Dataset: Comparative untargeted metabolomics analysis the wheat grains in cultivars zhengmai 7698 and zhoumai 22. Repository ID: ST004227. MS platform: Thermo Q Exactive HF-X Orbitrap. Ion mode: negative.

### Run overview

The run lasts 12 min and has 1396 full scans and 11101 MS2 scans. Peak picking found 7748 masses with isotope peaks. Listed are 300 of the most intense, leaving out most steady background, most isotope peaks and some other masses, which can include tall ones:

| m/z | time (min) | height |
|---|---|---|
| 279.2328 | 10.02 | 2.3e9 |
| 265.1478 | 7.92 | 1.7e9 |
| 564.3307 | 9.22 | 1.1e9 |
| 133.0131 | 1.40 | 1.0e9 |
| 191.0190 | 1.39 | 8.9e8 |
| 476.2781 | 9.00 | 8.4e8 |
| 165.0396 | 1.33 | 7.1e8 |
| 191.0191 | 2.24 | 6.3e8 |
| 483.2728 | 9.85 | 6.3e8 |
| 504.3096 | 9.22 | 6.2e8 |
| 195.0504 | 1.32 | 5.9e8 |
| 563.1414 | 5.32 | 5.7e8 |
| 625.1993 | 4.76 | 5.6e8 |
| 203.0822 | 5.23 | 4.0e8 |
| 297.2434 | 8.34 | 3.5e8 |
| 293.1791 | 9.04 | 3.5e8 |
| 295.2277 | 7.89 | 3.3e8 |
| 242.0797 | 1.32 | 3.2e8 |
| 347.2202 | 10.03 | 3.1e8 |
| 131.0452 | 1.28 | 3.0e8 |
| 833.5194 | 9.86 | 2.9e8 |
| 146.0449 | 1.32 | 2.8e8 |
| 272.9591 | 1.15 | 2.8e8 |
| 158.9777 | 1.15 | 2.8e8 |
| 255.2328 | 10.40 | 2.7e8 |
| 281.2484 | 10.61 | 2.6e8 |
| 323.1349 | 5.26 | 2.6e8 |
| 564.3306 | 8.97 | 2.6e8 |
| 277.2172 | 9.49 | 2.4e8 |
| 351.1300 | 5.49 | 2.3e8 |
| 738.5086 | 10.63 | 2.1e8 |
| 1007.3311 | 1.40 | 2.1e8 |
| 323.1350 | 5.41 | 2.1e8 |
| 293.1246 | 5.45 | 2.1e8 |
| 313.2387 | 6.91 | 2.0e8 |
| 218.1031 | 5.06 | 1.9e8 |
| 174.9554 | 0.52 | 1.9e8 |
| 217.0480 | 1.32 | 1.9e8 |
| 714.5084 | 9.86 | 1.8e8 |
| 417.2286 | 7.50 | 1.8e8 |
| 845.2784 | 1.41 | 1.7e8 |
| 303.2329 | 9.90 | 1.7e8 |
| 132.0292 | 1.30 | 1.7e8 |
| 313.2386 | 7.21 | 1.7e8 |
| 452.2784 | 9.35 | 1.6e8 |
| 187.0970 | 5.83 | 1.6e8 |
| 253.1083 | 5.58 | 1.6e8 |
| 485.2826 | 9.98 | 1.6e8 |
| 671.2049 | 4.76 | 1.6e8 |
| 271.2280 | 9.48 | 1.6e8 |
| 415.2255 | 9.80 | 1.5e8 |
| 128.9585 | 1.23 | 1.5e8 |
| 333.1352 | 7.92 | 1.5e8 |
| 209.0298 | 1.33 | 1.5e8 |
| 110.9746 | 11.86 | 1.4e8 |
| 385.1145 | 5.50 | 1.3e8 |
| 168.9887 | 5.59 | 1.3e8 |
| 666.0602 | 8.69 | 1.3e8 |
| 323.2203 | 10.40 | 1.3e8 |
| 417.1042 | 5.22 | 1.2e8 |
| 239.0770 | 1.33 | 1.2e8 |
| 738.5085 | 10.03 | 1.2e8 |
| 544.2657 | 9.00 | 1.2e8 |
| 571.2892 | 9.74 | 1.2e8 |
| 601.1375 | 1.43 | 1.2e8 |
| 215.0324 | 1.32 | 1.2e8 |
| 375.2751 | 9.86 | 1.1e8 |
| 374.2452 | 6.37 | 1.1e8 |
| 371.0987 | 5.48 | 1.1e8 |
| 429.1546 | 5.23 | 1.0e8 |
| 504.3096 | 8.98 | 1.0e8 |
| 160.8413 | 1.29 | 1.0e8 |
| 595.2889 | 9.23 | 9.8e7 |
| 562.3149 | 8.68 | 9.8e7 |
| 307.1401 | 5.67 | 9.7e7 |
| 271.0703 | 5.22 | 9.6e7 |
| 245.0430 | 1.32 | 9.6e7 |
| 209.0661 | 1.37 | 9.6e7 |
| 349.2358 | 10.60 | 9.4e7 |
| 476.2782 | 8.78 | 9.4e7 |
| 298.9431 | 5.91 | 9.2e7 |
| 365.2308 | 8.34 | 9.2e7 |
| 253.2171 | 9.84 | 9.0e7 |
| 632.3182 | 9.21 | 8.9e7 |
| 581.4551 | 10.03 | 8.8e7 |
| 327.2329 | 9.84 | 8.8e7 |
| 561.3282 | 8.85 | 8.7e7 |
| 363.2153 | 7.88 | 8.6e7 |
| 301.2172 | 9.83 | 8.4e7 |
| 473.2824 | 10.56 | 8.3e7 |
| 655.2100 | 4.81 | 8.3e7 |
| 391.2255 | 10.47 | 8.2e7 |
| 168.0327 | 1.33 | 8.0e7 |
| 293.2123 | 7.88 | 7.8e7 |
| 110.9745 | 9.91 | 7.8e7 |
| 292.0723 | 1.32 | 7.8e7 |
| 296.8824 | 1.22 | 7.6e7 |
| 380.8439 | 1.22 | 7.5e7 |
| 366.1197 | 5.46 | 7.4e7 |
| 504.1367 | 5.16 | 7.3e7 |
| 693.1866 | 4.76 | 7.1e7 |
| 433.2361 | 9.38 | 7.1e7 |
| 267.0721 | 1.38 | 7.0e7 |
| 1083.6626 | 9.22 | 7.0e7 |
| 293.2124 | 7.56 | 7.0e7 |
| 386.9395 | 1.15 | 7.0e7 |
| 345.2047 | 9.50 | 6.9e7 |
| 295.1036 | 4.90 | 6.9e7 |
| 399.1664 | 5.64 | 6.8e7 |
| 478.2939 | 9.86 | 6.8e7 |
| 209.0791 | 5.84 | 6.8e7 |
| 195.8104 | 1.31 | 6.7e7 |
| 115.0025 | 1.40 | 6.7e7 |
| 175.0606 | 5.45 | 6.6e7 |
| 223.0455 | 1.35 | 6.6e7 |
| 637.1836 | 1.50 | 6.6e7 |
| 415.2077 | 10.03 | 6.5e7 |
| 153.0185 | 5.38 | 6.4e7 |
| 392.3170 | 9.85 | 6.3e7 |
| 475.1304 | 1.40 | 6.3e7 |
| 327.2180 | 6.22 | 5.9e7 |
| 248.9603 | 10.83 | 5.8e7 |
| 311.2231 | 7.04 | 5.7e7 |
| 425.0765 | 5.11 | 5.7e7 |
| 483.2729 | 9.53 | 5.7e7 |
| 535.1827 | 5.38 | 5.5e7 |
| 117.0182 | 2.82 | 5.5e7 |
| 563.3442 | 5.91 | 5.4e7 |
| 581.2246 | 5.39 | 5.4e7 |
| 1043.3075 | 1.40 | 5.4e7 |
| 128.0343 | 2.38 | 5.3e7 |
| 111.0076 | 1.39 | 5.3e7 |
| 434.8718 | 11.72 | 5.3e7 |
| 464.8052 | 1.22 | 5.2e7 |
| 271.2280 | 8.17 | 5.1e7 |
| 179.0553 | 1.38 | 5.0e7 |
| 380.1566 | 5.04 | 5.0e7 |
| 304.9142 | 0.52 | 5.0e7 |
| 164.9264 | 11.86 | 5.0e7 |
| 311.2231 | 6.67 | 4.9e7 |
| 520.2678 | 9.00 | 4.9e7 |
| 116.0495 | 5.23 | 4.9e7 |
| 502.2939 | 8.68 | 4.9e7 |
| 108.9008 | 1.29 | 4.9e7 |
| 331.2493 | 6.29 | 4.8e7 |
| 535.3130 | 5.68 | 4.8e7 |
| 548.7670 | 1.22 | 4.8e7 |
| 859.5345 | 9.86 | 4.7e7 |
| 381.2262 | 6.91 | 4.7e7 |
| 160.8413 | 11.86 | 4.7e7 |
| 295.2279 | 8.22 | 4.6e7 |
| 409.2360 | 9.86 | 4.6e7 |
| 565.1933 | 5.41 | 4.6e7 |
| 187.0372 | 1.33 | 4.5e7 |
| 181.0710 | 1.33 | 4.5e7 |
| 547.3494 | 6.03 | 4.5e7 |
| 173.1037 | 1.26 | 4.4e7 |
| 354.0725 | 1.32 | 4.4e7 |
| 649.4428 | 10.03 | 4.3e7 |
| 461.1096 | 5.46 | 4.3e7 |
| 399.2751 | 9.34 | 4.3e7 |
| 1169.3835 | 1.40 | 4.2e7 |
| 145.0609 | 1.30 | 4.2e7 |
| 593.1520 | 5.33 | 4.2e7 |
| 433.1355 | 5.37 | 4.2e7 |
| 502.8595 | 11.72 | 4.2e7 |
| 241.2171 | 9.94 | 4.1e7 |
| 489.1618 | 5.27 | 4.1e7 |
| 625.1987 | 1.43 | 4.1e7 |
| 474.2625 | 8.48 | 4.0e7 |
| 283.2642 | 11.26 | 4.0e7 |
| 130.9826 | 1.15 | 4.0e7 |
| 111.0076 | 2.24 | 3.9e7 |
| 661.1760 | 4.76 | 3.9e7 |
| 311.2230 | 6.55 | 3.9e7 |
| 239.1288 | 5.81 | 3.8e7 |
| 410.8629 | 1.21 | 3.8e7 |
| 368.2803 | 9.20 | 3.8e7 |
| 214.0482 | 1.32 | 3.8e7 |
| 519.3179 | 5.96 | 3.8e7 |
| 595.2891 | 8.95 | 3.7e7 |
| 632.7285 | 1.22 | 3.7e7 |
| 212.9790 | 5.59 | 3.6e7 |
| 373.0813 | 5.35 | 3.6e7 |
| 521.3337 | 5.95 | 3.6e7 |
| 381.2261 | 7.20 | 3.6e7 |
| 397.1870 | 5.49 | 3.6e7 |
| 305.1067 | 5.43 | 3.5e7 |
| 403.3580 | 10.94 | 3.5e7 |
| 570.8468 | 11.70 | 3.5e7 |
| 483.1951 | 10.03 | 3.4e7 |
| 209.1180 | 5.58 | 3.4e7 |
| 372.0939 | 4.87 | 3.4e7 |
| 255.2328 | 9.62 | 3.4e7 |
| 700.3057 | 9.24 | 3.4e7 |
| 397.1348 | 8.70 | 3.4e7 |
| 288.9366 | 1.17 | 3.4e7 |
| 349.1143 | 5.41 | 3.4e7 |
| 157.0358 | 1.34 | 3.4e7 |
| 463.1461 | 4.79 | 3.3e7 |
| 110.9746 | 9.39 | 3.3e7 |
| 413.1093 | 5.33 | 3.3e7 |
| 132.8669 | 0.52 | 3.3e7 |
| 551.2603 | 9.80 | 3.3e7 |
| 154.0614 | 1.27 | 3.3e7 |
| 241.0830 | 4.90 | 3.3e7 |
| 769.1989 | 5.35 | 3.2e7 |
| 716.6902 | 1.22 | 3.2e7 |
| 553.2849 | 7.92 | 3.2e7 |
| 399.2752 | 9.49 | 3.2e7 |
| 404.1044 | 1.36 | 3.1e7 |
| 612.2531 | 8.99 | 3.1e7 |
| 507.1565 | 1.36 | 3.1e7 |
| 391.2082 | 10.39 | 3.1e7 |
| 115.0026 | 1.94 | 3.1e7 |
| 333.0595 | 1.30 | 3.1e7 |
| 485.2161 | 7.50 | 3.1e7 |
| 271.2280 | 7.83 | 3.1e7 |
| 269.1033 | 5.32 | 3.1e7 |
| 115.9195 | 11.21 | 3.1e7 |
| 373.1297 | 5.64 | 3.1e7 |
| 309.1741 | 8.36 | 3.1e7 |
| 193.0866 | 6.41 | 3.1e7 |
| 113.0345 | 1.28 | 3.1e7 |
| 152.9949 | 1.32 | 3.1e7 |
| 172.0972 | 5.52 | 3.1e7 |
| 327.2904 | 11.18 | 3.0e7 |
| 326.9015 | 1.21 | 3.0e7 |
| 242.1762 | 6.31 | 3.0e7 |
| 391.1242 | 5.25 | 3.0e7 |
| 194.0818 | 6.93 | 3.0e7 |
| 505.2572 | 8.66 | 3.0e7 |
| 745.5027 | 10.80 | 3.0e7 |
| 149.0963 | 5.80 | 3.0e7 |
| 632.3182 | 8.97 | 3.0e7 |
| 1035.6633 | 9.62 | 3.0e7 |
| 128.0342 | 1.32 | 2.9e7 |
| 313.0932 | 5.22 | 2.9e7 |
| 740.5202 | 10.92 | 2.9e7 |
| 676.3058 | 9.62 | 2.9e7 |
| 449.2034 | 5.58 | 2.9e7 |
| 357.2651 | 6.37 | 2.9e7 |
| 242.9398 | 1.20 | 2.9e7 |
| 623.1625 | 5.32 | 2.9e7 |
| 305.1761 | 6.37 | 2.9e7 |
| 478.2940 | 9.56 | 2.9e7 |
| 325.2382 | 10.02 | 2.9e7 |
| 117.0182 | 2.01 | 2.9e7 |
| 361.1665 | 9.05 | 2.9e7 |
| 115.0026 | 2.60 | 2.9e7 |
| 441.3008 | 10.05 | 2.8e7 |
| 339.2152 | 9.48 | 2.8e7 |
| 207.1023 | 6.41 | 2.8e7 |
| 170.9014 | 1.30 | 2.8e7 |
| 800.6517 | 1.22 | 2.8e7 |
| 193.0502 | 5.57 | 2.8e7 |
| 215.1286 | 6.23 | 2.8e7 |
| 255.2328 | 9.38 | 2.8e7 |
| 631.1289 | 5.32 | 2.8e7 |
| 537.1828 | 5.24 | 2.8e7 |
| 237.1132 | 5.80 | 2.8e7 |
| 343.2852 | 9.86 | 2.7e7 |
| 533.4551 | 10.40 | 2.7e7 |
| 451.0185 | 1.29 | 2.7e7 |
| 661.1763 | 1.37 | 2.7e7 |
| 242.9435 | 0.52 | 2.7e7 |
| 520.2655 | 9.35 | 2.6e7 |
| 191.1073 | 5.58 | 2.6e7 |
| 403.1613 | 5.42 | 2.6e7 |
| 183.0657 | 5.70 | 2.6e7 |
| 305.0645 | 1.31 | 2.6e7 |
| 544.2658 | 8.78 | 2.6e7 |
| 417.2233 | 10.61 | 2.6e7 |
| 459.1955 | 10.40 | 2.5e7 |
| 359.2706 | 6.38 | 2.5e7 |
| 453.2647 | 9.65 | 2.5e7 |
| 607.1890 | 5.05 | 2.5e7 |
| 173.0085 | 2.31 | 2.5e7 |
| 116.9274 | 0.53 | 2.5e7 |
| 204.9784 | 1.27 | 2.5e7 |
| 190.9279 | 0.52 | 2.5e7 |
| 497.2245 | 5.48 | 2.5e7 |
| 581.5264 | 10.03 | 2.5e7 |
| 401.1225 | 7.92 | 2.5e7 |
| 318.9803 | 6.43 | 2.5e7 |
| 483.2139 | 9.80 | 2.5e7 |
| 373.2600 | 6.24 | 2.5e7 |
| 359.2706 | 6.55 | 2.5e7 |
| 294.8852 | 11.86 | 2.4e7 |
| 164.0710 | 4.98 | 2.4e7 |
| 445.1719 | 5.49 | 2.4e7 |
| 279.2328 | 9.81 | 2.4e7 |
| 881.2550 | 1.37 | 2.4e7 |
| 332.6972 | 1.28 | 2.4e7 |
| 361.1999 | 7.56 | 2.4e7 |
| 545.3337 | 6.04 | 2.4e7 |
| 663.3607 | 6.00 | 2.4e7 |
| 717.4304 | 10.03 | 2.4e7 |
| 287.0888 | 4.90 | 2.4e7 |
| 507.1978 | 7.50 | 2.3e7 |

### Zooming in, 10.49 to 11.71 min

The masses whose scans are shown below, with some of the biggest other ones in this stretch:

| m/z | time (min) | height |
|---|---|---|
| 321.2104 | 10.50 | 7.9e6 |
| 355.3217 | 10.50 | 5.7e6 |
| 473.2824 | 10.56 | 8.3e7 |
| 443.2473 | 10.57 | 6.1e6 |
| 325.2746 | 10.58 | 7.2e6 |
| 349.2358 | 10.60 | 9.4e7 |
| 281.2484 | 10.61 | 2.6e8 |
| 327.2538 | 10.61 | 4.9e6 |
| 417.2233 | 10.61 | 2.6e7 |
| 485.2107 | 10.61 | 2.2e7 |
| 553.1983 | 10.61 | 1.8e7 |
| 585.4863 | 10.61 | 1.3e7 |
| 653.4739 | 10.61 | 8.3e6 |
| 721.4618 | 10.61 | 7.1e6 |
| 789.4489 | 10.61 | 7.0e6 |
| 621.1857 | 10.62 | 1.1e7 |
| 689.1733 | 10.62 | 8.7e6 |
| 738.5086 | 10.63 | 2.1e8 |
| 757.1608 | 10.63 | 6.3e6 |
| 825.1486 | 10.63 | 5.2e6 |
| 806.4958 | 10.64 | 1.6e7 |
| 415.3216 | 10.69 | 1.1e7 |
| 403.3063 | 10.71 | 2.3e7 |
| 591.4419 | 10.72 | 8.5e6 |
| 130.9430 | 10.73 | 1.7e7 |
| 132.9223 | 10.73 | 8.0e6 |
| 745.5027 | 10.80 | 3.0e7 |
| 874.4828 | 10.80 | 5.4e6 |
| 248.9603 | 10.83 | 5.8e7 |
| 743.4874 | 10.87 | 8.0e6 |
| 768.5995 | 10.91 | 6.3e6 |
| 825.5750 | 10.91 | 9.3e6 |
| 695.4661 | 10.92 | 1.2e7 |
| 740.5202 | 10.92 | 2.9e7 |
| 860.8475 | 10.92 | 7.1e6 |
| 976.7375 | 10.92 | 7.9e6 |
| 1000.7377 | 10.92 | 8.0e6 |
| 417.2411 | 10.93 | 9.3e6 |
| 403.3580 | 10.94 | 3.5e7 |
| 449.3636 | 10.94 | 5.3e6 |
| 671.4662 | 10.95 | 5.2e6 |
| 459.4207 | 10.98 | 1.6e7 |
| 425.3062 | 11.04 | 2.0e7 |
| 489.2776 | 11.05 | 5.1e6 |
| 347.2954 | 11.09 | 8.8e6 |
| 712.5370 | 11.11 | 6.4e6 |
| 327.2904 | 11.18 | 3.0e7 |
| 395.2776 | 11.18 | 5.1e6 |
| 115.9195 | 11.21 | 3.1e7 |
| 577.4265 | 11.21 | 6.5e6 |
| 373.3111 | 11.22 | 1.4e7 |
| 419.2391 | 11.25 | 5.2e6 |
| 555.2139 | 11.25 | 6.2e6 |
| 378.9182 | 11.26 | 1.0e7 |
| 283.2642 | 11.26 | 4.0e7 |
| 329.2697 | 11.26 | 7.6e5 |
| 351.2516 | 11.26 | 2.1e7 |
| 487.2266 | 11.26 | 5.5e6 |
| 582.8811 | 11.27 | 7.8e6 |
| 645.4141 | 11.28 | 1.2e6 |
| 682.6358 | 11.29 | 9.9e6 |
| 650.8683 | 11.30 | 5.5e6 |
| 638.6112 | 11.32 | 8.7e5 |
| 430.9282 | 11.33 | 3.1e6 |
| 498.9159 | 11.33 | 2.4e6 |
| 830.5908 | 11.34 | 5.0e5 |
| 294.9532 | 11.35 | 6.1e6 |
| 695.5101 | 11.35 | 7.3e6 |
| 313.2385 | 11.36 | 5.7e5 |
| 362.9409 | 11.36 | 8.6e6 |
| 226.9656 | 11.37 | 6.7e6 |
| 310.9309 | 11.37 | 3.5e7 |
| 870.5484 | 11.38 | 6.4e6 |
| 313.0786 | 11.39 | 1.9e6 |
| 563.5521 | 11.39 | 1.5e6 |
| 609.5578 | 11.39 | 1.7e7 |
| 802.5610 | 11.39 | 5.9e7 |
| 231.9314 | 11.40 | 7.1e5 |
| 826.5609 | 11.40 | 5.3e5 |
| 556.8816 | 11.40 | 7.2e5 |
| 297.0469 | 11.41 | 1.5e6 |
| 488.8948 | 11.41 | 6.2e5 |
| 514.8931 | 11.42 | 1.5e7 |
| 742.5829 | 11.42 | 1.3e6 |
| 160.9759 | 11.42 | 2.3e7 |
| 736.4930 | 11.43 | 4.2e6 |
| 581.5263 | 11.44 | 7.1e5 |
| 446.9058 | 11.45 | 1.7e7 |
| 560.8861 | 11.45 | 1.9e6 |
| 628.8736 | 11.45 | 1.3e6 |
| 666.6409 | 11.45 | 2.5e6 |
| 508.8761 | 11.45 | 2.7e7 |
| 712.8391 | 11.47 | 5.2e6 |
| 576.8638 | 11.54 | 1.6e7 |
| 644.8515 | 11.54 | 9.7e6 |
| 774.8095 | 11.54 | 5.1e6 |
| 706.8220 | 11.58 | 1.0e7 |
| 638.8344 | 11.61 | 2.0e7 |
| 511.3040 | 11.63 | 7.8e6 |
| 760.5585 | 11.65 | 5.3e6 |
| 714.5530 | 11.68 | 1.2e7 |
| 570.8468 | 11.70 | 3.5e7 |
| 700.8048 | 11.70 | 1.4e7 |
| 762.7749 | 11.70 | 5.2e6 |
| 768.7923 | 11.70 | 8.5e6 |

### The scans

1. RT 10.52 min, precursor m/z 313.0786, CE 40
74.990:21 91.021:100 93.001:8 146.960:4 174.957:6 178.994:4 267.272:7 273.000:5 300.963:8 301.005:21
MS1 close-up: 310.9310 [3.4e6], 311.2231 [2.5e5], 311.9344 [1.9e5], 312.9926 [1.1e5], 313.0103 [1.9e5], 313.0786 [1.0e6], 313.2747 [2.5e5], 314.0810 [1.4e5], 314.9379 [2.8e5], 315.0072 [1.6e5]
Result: Tentative formulas, best first: C12H14FN4O3S- 0.39. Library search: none.

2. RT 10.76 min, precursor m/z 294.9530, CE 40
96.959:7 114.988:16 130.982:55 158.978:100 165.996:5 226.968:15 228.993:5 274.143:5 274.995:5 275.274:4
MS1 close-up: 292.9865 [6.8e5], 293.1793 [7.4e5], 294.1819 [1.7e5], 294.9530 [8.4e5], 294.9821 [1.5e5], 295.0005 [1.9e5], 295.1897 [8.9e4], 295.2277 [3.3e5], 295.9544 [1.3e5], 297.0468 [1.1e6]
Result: Reads as inorganic or metal-containing ion. Confidence 0.80.

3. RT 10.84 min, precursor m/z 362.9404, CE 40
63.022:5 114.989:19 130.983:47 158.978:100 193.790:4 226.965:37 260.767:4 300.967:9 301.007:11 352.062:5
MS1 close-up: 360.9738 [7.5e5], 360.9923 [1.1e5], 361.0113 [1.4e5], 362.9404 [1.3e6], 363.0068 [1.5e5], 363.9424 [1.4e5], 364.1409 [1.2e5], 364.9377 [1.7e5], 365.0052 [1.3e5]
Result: Reads as inorganic or metal-containing ion. Confidence 0.80.

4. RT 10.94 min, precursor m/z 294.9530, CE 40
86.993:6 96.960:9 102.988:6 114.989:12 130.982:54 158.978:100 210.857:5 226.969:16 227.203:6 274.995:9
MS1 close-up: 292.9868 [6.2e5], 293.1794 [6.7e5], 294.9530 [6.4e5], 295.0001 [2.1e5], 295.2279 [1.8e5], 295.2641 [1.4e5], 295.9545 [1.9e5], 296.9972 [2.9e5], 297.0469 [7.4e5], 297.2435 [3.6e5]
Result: Reads as inorganic or metal-containing ion. Confidence 0.80.

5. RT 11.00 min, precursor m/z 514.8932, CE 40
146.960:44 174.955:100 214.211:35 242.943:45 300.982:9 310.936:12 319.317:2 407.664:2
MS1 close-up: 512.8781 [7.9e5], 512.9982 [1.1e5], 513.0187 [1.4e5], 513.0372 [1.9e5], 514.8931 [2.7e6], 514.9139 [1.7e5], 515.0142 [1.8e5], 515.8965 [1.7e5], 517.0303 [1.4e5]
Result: Reads as inorganic or metal-containing ion. A better scan would help confirm this. Confidence 0.78.

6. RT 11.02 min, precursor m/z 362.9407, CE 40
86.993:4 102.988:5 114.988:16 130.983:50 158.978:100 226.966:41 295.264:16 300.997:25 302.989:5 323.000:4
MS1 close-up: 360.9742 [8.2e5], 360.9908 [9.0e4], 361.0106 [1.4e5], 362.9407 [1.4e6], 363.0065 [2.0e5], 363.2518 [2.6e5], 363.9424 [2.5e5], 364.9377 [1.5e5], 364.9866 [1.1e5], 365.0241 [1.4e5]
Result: Reads as inorganic or metal-containing ion. Confidence 0.80.

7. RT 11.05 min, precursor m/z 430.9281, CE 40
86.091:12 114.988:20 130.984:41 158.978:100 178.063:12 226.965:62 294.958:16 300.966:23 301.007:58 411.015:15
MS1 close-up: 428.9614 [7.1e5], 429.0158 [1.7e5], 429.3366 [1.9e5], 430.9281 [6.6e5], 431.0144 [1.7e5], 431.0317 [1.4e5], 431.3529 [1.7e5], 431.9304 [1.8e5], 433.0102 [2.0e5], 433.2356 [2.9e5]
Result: Reads as inorganic or metal-containing ion. Confidence 0.80.

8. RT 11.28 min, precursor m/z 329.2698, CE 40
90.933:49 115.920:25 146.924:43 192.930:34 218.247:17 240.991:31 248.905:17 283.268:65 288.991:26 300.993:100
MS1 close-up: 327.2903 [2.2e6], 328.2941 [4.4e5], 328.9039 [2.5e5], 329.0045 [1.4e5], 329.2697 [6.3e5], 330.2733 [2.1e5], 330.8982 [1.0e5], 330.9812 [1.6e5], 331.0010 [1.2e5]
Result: Best ion formula, uncertain: C19H37O4-. Much of the strong signal is not assigned to this ion.

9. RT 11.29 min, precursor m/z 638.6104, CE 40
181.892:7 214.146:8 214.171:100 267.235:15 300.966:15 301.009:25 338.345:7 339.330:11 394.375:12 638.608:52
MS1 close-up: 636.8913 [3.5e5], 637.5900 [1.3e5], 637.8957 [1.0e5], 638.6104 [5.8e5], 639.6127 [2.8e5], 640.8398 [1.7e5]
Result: A weak lead: Cer 40:0;O3, C40H81NO4, [M-H]-. Confidence 0.55.
Peak assignments: 638.608 C40H80NO4- precursor; 214.171 C16H22-•

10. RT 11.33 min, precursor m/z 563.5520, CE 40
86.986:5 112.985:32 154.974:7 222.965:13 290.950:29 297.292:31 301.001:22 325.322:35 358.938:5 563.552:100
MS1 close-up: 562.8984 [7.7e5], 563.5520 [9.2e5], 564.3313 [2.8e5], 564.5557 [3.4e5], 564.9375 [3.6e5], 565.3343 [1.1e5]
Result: Reads as inorganic or metal-containing ion. Confidence 0.80.

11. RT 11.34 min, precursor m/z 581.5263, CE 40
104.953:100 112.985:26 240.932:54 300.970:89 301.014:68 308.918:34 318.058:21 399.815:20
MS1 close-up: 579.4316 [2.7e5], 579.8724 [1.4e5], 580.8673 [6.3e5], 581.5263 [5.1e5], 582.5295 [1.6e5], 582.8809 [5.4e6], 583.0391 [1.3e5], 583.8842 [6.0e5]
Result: Reads as inorganic or metal-containing ion. Confidence 0.80. The spectrum may be mixed.

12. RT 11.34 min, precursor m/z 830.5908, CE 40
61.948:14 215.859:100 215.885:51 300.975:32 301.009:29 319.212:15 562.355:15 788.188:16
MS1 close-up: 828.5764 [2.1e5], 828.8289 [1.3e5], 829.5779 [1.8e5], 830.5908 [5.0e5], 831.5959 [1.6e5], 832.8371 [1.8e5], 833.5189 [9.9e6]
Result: Best ion formula, uncertain: C45H85NO10P-. Much of the strong signal is not assigned to this ion.

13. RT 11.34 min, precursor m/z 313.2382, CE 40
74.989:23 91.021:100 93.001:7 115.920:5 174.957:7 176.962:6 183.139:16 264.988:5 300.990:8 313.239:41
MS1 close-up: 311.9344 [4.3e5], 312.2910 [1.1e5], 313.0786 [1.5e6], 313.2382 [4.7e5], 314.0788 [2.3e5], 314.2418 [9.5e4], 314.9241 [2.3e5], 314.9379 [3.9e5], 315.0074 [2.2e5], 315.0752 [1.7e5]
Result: Best ion formula, uncertain: C18H33O4-. Much of the strong signal is not assigned to this ion. The spectrum may be mixed.

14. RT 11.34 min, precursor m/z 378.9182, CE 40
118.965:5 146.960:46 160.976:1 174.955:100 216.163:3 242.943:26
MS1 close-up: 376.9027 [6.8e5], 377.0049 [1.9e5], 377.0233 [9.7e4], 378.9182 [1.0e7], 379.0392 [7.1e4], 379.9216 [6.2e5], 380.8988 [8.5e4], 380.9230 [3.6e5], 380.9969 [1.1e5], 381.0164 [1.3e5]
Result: Reads as inorganic or metal-containing ion. Confidence 0.80.

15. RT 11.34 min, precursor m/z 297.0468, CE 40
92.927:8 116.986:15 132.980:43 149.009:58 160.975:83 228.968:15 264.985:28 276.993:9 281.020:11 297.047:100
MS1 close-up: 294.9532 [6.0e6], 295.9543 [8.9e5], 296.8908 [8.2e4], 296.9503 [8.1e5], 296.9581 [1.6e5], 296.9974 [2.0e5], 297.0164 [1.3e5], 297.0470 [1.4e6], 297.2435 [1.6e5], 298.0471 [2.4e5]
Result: Reads as inorganic or metal-containing ion. A better scan would help confirm this. Confidence 0.78. The spectrum may be mixed.

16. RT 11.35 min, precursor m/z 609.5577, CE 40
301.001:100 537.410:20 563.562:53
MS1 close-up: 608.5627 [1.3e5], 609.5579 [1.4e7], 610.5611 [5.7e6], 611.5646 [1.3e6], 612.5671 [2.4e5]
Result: Best ion formula, uncertain: C37H73N2O4-. A better scan would help confirm this. Much of the strong signal is not assigned to this ion.

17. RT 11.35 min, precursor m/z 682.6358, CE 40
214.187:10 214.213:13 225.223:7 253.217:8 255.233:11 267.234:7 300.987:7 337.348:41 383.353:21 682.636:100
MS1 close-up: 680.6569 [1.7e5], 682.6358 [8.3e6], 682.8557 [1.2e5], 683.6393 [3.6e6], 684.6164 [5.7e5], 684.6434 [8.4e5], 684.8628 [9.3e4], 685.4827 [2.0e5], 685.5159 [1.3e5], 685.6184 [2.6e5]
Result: Formula: undetermined. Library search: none.

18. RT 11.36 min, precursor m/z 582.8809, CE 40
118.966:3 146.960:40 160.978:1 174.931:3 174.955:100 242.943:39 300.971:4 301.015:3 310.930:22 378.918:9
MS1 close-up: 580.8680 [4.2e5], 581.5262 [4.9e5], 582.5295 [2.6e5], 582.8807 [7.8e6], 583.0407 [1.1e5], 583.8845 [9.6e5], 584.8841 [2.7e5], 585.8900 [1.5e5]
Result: Reads as inorganic or metal-containing ion. Confidence 0.80.

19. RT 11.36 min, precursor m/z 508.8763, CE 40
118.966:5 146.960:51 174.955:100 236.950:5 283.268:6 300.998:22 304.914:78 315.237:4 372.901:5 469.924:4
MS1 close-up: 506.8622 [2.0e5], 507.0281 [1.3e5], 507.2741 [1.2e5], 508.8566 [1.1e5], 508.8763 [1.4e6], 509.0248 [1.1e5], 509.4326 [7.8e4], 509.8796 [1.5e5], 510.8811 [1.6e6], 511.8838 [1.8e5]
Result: Reads as inorganic or metal-containing ion. Confidence 0.80.

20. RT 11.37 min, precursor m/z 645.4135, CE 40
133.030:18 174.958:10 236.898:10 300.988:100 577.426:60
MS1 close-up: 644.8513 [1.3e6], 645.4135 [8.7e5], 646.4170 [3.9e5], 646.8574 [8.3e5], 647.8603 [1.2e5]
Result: Best ion formula, uncertain: C39H58NaO6-. Another ion of the same compound would help confirm this. Much of the strong signal is not assigned to this ion. The spectrum may be mixed.

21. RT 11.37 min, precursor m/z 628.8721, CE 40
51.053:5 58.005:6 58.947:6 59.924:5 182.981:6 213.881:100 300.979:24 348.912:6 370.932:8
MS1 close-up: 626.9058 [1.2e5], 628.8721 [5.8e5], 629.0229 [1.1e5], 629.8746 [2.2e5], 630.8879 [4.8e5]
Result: Reads as inorganic or metal-containing ion. Confidence 0.65.

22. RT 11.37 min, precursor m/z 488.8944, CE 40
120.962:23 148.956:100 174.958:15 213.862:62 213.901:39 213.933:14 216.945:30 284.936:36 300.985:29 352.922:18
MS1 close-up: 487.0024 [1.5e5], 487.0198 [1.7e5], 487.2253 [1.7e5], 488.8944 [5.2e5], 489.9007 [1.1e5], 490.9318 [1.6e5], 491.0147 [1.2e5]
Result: Reads as inorganic or metal-containing ion. Confidence 0.65.

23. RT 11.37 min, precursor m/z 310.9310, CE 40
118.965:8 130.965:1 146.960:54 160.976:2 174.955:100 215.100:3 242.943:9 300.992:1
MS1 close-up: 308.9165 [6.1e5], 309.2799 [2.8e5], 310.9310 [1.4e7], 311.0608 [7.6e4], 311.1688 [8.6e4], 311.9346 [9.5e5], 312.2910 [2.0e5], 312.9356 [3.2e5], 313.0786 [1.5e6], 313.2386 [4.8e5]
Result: Reads as inorganic or metal-containing ion. Confidence 0.80.

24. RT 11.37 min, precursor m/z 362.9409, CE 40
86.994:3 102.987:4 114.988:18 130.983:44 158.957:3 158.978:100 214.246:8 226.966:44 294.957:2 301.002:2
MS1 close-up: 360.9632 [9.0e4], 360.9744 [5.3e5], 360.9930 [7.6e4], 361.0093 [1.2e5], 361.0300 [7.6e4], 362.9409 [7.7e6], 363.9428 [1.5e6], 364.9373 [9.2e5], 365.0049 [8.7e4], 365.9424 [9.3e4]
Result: Reads as inorganic or metal-containing ion. Confidence 0.80.

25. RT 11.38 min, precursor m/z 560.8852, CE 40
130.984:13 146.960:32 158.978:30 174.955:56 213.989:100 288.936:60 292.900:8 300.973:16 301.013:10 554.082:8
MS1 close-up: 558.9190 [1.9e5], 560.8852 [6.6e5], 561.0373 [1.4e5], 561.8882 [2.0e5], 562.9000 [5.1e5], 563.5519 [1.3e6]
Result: Reads as inorganic or metal-containing ion. Confidence 0.80.

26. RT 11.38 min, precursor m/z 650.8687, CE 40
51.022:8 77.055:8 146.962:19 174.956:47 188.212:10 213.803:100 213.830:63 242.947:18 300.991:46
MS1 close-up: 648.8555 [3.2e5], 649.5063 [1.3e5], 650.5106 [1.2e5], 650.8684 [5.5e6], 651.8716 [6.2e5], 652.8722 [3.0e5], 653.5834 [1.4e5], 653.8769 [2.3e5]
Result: Reads as inorganic or metal-containing ion. Confidence 0.65.

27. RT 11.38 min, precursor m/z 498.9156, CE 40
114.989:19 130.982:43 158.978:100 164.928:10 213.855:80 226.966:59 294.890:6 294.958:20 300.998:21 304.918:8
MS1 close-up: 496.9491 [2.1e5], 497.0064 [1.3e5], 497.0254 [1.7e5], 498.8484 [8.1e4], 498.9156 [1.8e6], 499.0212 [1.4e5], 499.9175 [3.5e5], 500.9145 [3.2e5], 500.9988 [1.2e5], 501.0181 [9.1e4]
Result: Reads as inorganic or metal-containing ion. Confidence 0.80.

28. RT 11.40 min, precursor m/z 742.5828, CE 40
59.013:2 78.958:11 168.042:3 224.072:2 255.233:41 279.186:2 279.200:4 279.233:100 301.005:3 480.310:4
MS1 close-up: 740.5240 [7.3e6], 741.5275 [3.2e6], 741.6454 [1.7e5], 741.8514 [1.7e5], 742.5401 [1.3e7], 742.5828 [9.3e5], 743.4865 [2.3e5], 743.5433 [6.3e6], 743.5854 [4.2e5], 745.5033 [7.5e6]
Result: Best ion formula, uncertain: C42H80NO9-. The spectrum may be mixed.

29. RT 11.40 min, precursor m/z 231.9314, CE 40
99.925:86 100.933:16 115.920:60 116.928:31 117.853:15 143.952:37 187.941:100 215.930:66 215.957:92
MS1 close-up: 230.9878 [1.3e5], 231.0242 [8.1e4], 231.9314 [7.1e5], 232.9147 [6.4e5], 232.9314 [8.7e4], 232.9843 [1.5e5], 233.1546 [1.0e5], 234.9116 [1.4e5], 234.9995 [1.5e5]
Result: Reads as inorganic or metal-containing ion. Confidence 0.65.

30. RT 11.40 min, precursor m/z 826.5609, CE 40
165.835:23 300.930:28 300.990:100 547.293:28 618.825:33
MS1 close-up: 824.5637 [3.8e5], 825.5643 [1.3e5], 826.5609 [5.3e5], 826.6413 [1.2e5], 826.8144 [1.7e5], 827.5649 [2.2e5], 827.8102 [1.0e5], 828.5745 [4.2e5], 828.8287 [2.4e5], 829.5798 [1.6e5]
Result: Best ion formula, uncertain: C45H81NO10P-.

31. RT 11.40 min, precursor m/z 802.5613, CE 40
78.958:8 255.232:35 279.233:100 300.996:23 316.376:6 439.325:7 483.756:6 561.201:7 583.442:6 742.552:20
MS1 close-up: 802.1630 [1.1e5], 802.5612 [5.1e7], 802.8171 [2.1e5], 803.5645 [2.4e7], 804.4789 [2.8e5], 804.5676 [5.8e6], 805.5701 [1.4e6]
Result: Composition C43H81NO10P-; not identified further.

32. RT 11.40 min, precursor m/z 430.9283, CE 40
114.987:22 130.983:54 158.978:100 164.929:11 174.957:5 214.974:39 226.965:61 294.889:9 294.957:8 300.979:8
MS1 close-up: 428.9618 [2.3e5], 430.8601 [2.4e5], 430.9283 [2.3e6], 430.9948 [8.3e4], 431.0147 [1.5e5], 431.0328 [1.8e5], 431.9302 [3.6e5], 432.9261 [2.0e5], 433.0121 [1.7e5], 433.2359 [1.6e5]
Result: Reads as inorganic or metal-containing ion. Confidence 0.80.

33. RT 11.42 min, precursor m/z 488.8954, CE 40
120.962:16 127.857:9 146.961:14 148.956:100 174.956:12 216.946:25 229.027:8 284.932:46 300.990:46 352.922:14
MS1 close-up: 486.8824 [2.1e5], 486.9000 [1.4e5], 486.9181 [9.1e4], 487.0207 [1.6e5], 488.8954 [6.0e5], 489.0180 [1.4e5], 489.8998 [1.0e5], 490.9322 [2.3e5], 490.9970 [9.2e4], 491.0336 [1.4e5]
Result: Reads as inorganic or metal-containing ion. Confidence 0.80.

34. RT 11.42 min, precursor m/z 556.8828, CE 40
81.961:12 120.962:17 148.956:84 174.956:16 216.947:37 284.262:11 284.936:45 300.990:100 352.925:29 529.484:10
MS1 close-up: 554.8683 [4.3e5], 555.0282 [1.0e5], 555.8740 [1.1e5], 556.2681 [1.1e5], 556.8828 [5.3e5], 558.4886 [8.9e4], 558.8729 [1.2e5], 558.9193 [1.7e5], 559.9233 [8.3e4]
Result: Reads as inorganic or metal-containing ion. Confidence 0.80.

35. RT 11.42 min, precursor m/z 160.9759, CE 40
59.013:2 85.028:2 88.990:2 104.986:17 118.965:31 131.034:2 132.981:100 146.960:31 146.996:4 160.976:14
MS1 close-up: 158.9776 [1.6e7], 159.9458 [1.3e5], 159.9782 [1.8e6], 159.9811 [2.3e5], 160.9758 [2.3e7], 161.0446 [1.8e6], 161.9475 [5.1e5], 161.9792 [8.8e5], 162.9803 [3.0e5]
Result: Precursor loses CO to 132.981, C2H2O to 118.965. Formula: undetermined. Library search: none.

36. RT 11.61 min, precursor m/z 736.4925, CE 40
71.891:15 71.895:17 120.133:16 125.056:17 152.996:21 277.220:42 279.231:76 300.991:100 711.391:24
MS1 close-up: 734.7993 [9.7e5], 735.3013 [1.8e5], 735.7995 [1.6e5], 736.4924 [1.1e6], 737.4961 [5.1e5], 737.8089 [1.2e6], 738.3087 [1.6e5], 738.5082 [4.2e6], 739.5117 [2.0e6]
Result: Ion C41H71NO8P-, likely [M-H]- of C41H72NO8P; structure open.

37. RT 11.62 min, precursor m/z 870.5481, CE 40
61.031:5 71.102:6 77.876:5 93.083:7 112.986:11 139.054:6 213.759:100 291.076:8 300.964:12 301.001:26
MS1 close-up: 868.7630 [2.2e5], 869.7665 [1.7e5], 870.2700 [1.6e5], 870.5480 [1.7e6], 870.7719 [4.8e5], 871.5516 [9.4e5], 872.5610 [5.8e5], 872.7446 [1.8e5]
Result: Best ion formula, uncertain: C44H82NNaO12P-. Another ion of the same compound would help confirm this. Much of the strong signal is not assigned to this ion.

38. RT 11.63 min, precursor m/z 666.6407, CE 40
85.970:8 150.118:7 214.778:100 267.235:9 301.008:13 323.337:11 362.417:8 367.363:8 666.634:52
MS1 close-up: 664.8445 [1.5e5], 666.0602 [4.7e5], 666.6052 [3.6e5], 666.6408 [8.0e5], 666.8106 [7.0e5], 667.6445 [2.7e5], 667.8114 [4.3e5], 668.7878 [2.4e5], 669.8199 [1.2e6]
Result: Best ion formula, uncertain: C42H84NO4-. Much of the strong signal is not assigned to this ion. The spectrum may be mixed.

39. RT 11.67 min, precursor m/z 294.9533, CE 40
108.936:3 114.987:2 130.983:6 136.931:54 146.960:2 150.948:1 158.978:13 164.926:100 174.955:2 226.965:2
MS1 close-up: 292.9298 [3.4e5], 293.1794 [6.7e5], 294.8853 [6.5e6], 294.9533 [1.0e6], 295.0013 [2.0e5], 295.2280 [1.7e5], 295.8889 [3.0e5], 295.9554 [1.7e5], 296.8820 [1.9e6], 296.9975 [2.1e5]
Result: Reads as inorganic or metal-containing ion. Confidence 0.80. The spectrum may be mixed.

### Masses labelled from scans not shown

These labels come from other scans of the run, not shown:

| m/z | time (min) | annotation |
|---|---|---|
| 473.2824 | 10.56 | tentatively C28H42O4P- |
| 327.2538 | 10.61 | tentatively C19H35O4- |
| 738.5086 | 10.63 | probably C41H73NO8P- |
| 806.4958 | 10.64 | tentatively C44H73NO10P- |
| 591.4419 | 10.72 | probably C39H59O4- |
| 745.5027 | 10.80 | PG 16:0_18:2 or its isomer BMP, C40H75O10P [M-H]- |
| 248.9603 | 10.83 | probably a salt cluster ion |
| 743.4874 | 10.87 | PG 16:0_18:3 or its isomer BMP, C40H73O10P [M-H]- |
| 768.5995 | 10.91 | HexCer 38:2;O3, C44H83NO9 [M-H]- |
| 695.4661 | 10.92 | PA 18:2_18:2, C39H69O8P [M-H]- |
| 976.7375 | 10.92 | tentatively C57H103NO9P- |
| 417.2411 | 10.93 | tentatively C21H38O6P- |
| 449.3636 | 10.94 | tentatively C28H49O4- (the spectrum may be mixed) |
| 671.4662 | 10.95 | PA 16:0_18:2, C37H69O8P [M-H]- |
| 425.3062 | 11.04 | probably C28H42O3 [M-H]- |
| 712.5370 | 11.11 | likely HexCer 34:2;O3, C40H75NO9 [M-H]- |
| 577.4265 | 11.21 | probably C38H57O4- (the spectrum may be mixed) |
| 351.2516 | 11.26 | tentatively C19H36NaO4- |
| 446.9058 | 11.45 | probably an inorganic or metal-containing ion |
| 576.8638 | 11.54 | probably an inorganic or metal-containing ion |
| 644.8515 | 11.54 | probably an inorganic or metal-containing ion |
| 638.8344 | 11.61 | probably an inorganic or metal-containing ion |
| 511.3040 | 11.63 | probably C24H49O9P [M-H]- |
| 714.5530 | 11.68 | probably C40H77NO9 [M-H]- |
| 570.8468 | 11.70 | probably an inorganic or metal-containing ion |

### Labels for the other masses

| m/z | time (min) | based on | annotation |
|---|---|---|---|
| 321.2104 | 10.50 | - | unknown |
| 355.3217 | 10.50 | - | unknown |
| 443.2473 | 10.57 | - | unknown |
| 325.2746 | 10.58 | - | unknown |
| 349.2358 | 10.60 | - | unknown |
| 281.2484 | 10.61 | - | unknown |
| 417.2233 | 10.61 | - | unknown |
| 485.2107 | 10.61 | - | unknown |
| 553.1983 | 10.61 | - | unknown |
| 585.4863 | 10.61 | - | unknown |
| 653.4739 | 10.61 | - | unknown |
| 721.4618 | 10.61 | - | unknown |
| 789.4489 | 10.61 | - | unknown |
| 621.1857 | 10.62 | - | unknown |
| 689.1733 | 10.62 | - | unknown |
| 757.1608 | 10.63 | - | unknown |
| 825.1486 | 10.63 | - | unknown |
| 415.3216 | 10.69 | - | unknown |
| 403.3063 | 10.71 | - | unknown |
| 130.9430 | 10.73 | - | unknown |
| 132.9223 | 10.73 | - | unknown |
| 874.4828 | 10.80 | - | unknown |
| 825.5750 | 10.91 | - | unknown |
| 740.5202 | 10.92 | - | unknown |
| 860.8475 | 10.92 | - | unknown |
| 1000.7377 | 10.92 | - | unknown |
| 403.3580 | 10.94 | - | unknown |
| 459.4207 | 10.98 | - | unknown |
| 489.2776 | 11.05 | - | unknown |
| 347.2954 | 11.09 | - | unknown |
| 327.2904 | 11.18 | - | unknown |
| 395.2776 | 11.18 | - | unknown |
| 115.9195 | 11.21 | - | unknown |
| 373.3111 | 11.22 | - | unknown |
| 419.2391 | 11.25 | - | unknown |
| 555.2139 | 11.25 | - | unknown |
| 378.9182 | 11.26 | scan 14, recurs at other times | probably an inorganic or metal-containing ion (perhaps background, or a peak's tail) |
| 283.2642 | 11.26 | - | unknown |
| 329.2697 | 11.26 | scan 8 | tentatively C19H37O4- (the spectrum may be mixed) |
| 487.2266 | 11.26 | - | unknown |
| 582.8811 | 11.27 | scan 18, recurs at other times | probably an inorganic or metal-containing ion (perhaps background, or a peak's tail) |
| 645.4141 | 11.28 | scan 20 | tentatively C39H58NaO6- (the spectrum may be mixed) |
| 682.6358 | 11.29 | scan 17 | unknown |
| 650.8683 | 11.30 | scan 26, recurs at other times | probably an inorganic or metal-containing ion (perhaps background, or a peak's tail) |
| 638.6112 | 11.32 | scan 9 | tentatively Cer 40:0;O3, C40H81NO4 [M-H]- |
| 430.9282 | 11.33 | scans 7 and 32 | probably an inorganic or metal-containing ion |
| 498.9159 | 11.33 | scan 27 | probably an inorganic or metal-containing ion |
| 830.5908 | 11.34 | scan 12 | tentatively C45H85NO10P- (the spectrum may be mixed) |
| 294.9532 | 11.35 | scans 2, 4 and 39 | probably an inorganic or metal-containing ion |
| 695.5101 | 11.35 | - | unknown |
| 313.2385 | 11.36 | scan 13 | tentatively C18H33O4- (the spectrum may be mixed) |
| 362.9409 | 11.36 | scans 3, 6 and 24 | probably an inorganic or metal-containing ion |
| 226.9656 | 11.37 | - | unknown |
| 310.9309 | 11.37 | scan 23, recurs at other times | probably an inorganic or metal-containing ion (perhaps background, or a peak's tail) |
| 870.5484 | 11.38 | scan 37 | tentatively C44H82NNaO12P- (the spectrum may be mixed) |
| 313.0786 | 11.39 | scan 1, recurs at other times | unknown (perhaps background, or a peak's tail) |
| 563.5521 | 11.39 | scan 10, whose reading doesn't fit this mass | unknown |
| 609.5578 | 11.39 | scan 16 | tentatively C37H73N2O4- (the spectrum may be mixed) |
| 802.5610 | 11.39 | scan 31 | probably C43H81NO10P- |
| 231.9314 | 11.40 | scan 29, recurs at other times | probably an inorganic or metal-containing ion (perhaps background, or a peak's tail) |
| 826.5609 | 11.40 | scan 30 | tentatively C45H81NO10P- |
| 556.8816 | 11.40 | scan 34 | probably an inorganic or metal-containing ion |
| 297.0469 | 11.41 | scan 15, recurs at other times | probably an inorganic or metal-containing ion (perhaps background, or a peak's tail) |
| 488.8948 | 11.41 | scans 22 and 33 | probably an inorganic or metal-containing ion |
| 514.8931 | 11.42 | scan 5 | probably an inorganic or metal-containing ion |
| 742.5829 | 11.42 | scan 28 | tentatively C42H80NO9- (the spectrum may be mixed) |
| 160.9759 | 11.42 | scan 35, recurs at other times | unknown (perhaps background, or a peak's tail) |
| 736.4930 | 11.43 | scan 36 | probably C41H72NO8P [M-H]- |
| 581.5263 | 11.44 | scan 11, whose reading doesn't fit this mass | unknown |
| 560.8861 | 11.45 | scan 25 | probably an inorganic or metal-containing ion |
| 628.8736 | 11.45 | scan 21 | probably an inorganic or metal-containing ion |
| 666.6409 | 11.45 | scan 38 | tentatively C42H84NO4- (the spectrum may be mixed) |
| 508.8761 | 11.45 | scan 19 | probably an inorganic or metal-containing ion |
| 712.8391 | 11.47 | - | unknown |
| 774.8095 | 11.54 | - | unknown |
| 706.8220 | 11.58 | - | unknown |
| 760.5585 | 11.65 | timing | probably [M+HCOO]- of the molecule that gives 714.5530 (C40H77NO9) |
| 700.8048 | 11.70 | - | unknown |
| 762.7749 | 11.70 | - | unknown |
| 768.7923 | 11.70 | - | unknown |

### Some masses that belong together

- At 11.68 min, 2 masses probably come from one molecule, C40H77NO9: 714.5530 [M-H]- and 760.5585 [M+HCOO]-.